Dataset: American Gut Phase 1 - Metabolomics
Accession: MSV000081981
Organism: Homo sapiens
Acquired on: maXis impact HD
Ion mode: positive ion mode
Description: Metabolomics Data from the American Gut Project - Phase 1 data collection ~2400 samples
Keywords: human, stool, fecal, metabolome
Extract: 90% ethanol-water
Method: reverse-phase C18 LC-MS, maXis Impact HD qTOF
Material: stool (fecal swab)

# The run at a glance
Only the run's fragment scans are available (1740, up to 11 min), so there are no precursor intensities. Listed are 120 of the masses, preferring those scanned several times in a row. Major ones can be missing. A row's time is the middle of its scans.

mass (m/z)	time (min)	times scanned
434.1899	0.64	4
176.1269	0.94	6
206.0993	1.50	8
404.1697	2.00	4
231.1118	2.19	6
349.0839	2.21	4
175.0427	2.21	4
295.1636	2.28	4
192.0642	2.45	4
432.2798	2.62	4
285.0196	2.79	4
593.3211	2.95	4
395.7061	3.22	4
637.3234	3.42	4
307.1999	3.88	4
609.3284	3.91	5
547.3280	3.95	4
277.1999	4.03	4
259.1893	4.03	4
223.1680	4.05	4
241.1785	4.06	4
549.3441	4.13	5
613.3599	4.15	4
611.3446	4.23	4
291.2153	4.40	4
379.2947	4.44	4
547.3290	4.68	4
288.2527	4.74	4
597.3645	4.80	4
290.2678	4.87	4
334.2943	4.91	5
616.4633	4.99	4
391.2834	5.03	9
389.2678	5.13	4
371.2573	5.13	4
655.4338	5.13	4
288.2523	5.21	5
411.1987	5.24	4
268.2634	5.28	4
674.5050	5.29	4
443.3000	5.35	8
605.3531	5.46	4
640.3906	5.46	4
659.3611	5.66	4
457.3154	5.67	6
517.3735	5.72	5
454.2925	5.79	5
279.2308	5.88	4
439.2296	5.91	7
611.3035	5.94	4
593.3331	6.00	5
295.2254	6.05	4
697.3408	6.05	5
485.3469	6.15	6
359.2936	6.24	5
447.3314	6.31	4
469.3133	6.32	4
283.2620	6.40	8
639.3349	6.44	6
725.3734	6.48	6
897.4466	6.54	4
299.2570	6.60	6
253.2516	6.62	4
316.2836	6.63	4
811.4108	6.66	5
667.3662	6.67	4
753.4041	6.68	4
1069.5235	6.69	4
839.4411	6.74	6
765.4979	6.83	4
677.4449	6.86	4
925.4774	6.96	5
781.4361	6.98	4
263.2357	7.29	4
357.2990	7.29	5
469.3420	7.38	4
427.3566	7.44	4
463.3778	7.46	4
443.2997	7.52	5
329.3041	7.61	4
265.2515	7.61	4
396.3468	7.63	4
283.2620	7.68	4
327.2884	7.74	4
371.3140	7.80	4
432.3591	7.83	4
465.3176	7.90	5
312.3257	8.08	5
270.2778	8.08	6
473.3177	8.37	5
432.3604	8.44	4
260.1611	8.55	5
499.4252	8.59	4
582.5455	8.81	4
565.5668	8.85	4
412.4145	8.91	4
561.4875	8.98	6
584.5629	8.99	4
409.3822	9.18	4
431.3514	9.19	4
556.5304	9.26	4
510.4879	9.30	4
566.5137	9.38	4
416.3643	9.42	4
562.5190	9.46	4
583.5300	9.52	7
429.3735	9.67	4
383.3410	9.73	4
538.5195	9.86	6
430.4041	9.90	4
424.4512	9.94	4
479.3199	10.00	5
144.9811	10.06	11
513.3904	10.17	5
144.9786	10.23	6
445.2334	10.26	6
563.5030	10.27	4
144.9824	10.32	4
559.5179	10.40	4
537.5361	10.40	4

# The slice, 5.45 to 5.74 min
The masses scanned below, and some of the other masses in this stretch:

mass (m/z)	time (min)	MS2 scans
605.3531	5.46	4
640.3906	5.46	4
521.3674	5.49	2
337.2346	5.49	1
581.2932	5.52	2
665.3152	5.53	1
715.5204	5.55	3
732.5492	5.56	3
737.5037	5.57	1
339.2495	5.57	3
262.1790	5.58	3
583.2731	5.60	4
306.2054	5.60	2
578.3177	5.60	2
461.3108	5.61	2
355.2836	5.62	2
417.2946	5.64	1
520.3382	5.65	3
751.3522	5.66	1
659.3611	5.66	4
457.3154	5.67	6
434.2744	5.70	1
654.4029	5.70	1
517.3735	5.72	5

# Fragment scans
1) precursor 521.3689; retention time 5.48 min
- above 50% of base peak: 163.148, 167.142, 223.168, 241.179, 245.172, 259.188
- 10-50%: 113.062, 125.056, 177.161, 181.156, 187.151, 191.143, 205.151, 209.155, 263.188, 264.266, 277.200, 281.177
Fragments with one fitting formula: 163.148 C12H19+. No confident formula. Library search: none.

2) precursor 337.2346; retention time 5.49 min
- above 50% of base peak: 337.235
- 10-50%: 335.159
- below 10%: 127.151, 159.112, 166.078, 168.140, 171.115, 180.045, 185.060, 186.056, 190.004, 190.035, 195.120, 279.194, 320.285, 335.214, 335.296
The ion is C20H33O4+. A better scan would help confirm this.

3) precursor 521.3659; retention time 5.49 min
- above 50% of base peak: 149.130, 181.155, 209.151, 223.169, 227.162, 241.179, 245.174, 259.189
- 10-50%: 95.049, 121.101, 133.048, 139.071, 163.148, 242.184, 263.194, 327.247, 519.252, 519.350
Fragments with one fitting formula: 163.148 C12H19+, 121.101 C9H13+, 95.049 C6H7O+. No confident formula. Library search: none.

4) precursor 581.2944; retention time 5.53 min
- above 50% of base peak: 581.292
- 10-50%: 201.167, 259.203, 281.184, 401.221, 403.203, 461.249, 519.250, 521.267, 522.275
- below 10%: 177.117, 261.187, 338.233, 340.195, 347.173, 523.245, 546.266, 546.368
Best ion formula, uncertain: C28H46NaO11+. A better scan would help confirm this.

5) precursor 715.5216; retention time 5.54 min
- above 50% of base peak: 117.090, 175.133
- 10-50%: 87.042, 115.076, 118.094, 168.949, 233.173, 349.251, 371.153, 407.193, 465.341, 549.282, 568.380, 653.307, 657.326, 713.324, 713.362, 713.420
Tentatively PPG (12), CC(O)COC(C)COC(C)COC(C)COC(C)COC(C)COC(C)COC(C)COC(C)COC(C)COC(C)COC(C)CO or a related isomer (C36H74O13, [M+H]+). A better scan would help confirm this.
Peak assignments:
  465.341 = C24H49O8+
  371.153 = C14H27O11+
  349.251 = C25H33O+
  233.173 = C12H25O4+
  175.133 = C9H19O3+
  117.090 = C6H13O2+
Structure candidates for C36H74O13 [M+H]+, most likely first:
  PPG (12), CC(O)COC(C)COC(C)COC(C)COC(C)COC(C)COC(C)COC(C)COC(C)COC(C)COC(C)COC(C)CO: 0.35
  not listed: 0.65

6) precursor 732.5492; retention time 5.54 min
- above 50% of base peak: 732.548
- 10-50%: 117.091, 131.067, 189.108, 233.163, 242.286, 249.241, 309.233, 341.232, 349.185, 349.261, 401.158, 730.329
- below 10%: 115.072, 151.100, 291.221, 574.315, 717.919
Best ion formula, uncertain: C36H78NO13+. A better scan would help confirm this.

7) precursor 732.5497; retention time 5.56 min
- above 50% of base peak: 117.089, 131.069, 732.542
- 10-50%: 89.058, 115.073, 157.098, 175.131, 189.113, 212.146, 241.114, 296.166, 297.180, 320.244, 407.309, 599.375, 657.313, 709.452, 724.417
Best ion formula, uncertain: C36H78NO13+. A better scan would help confirm this.

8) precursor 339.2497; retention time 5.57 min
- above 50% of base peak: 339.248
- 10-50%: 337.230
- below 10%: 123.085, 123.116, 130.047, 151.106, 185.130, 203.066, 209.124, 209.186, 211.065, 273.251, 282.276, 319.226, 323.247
Best ion formula, uncertain: C18H36NaO4+. A better scan would help confirm this.

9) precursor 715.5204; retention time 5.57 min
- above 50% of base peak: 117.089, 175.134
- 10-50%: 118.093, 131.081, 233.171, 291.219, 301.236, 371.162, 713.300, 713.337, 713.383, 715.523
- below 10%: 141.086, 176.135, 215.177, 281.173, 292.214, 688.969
Best ion formula, uncertain: C36H75O13+.

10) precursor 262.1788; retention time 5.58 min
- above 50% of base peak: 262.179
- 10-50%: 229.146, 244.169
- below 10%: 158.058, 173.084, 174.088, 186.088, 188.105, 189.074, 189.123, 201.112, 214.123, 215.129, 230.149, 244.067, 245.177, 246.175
The ion is C16H24NO2+. A better scan would help confirm this.

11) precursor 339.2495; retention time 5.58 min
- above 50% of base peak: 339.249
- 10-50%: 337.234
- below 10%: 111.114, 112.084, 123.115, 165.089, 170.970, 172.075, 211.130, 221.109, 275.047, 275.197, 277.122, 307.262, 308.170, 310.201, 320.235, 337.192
Best ion formula, uncertain: C18H36NaO4+. A better scan would help confirm this.

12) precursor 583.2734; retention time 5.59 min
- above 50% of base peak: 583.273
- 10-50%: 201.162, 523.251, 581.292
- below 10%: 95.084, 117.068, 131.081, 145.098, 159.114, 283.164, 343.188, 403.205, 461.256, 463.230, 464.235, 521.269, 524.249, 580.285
Best ion formula, uncertain: C27H44NaO12+. A better scan would help confirm this.
Peak assignments:
  583.273 = precursor
  521.269 = C26H42NaO9+ (CH2O3 lost)
  461.256 = C19H41O12+
  403.205 = C21H32NaO6+
  343.188 = C19H28NaO4+
  283.164 = C17H24NaO2+
  201.162 = C15H21+
  117.068 = C9H9+
  95.084 = C7H11+

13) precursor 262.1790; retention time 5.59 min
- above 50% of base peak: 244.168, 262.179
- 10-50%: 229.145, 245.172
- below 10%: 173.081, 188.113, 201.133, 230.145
Best ion formula, uncertain: C16H24NO2+. A better scan would help confirm this.
Peak assignments:
  262.179 = precursor
  244.168 = C16H22NO+ (H2O lost)

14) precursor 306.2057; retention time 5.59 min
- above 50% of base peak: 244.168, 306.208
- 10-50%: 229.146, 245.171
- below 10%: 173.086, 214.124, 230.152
Candidate ion formulas, none certain: C18H28NO3+ 0.67. Top candidate: [M+H]+ of C18H27NO3. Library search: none.

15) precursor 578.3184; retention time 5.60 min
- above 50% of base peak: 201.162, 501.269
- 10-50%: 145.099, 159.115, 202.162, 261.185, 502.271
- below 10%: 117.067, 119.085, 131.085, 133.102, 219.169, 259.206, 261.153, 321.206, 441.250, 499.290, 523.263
Best ion formula, uncertain: C27H48NO12+.
Peak assignments:
  501.269 = C25H41O10+ (C2H7NO2 lost)
  499.290 = C26H43O9+ (CH5NO3 lost)
  321.206 = C19H29O4+
  259.206 = C18H27O+
  201.162 = C15H21+
  159.115 = C12H15+
  145.099 = C11H13+
  131.085 = C10H11+
  119.085 = C9H11+

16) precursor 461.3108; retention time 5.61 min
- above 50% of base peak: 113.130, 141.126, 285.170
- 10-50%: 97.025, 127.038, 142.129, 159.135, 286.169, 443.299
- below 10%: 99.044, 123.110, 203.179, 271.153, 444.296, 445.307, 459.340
Losses from the precursor: H2O to 443.299. Fragments with one fitting formula: 113.130 C8H17+. Candidate ion formulas, none certain: C25H41N4O4+ 0.39. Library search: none.

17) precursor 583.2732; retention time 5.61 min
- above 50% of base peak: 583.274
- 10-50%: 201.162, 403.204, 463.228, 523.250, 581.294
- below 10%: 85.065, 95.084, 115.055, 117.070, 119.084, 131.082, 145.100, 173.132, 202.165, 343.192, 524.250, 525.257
Losses from the precursor: C2H4O2 to 523.250. Fragments with one fitting formula: 173.132 C13H17+, 145.100 C11H13+, 117.070 C9H9+, 85.065 C5H9O+. No confident formula. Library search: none.

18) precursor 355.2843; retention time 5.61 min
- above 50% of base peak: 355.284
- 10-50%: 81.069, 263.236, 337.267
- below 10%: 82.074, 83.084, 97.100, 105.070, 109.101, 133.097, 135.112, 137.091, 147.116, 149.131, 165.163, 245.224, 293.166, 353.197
Ion C21H39O4+, likely [M+H]+ of C21H38O4; structure open.

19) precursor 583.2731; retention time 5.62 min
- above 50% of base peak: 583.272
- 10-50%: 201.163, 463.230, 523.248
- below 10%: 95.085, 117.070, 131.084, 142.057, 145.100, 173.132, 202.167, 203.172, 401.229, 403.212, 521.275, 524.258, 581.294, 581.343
Ion C27H44NaO12+, likely [M+Na]+ of C27H44O12; structure open.
Peak assignments:
  583.272 = precursor
  523.248 = C25H40NaO10+ (C2H4O2 lost)
  403.212 = C16H35O11+
  201.163 = C15H21+
  173.132 = C13H17+
  145.100 = C11H13+
  131.084 = C10H11+
  117.070 = C9H9+
  95.085 = C7H11+

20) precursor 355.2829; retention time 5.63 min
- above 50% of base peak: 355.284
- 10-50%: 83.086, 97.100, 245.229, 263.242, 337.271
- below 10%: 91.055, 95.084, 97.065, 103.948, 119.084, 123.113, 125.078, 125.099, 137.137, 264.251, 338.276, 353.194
The ion is C21H39O4+.

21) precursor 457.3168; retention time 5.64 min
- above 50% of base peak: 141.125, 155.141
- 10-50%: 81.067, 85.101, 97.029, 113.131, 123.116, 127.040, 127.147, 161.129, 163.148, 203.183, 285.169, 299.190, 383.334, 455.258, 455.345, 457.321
Fragments with one fitting formula: 163.148 C12H19+, 127.147 C9H19+, 123.116 C9H15+, 113.131 C8H17+, 85.101 C6H13+. No confident formula. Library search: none.

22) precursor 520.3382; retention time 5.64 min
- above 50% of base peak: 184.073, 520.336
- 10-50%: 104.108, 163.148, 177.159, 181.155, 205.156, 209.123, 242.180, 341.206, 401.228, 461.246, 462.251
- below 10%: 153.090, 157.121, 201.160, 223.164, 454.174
Tentatively the lipid LPC 18:2 (C26H50NO7P, [M+H]+).
Peak assignments:
  520.336 = precursor
  341.206 = C15H34O6P+
  205.156 = C14H21O+
  184.073 = C5H15NO4P+
  163.148 = C12H19+
  157.121 = C9H17O2+
  153.090 = C9H13O2+

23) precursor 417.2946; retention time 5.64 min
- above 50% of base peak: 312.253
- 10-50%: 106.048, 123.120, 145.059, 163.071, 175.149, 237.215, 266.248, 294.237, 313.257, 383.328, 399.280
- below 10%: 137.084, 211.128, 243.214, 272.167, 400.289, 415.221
Ion C21H41N2O6+, likely [M+H]+ of C21H40N2O6; structure open. Likely class: Carboxylic acids and derivatives.
Peak assignments:
  399.280 = C21H39N2O5+ (H2O lost)
  312.253 = C18H34NO3+
  211.128 = C7H19N2O5+
  163.071 = C5H11N2O4+
  145.059 = C5H9N2O3+
Structure candidates for C21H40N2O6 [M+H]+, most likely first:
  CCCCCCCCCCCCCC(O)CC(=O)NCC(=O)NC(CO)C(=O)O (in silico): 0.20
  CC(C)CCCCCCCCCCC(O)CC(=O)NCC(=O)NC(CO)C(=O)O (in silico): 0.04
  not listed: 0.76

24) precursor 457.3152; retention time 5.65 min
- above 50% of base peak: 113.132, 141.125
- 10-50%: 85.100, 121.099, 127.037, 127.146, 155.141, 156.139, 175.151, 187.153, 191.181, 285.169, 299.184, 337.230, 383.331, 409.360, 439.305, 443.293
Losses from the precursor: H2O to 439.305. Fragments with one fitting formula: 127.146 C9H19+, 113.132 C8H17+, 85.100 C6H13+. Candidate ion formulas, none certain: C24H46N2O4P+ 0.32; C26H41N4O3+ 0.12. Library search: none.

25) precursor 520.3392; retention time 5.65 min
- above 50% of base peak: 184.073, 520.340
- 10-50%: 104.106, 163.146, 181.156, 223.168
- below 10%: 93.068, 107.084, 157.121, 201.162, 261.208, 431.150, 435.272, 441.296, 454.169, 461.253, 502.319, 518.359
[M+H]+ of LPC 18:2, C26H50NO7P (rule-based lipid annotation). Double-bond position and branching are not determined.
Peak assignments:
  520.340 = precursor
  441.296 = C21H46O7P+ (C5H5N lost)
  223.168 = C14H23O2+
  201.162 = C15H21+
  184.073 = C5H15NO4P+
  181.156 = C12H21O+
  163.146 = C12H19+
  157.121 = C9H17O2+
  107.084 = C8H11+
  104.106 = C5H14NO+
  93.068 = C7H9+

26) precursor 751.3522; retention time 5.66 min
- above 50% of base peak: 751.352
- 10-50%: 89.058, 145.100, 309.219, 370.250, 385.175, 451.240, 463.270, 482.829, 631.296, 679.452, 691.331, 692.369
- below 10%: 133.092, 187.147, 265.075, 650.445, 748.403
Losses from the precursor: C2H4O2 to 691.331. Fragments with one fitting formula: 145.100 C11H13+, 89.058 C4H9O2+. Possible markers: 89.058 (polyethylene glycol unit). No confident formula. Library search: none.

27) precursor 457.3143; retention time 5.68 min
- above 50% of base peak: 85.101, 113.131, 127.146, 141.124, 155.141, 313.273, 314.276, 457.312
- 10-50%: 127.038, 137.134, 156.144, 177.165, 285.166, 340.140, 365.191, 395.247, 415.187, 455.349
Fragments with one fitting formula: 127.146 C9H19+, 113.131 C8H17+, 85.101 C6H13+. No confident formula. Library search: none.

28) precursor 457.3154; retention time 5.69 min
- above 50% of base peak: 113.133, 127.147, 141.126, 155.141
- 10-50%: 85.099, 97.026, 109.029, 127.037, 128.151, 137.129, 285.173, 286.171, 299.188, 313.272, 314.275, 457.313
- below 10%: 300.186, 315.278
Fragments with one fitting formula: 127.147 C9H19+, 113.133 C8H17+, 109.029 C6H5O2+, 85.099 C6H13+. No confident formula. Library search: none.

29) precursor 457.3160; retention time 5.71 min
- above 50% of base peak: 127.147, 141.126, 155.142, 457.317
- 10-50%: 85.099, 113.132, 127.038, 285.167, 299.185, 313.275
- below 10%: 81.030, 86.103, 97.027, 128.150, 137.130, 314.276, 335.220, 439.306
Fragments with one fitting formula: 127.147 C9H19+, 113.132 C8H17+. Candidate ion formulas, none certain: C26H41N4O3+ 0.27. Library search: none.

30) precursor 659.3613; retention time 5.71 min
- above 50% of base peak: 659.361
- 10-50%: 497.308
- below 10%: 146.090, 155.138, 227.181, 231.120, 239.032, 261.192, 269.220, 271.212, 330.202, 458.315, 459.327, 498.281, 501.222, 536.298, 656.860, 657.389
Losses from the precursor: C6H10O5 to 497.308. Fragments with one fitting formula: 146.090 C5H12N3O2+. No confident formula. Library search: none.

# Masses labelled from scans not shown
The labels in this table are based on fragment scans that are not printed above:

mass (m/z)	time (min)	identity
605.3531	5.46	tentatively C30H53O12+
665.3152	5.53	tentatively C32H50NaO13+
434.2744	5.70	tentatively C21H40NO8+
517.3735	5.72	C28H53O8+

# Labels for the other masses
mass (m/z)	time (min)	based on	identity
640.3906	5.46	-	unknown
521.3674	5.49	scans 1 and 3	unknown
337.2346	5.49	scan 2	probably C20H33O4+
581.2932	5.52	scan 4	tentatively C28H46NaO11+
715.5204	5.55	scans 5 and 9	tentatively PPG (12) or an isomer, C36H74O13 [M+H]+, usually a lab contaminant
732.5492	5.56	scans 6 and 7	tentatively C36H78NO13+
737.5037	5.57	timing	probably [M+Na]+ of the molecule that gives 715.5204 (tentatively PPG (12) or an isomer), usually a lab contaminant
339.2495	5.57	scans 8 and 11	tentatively C18H36NaO4+
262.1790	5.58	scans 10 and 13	probably C16H24NO2+
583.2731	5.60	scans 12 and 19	probably C27H44O12 [M+Na]+
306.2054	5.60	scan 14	unknown
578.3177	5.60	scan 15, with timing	probably [M+NH4]+ of the molecule that gives 583.2731 (C27H44O12)
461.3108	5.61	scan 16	unknown
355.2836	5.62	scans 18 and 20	probably C21H38O4 [M+H]+
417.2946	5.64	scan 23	probably C21H40N2O6 [M+H]+
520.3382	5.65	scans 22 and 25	LPC 18:2, C26H50NO7P [M+H]+
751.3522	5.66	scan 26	unknown
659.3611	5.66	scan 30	unknown
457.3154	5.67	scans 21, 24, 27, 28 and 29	unknown
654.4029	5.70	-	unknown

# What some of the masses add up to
- At 5.55 min, 2 masses probably come from one molecule, tentatively PPG (12) or an isomer (C36H74O13), usually a lab contaminant: 715.5204 [M+H]+ and 737.5037 [M+Na]+.
- At 5.60 min, 2 masses probably come from one molecule, C27H44O12: 583.2731 [M+Na]+ and 578.3177 [M+NH4]+.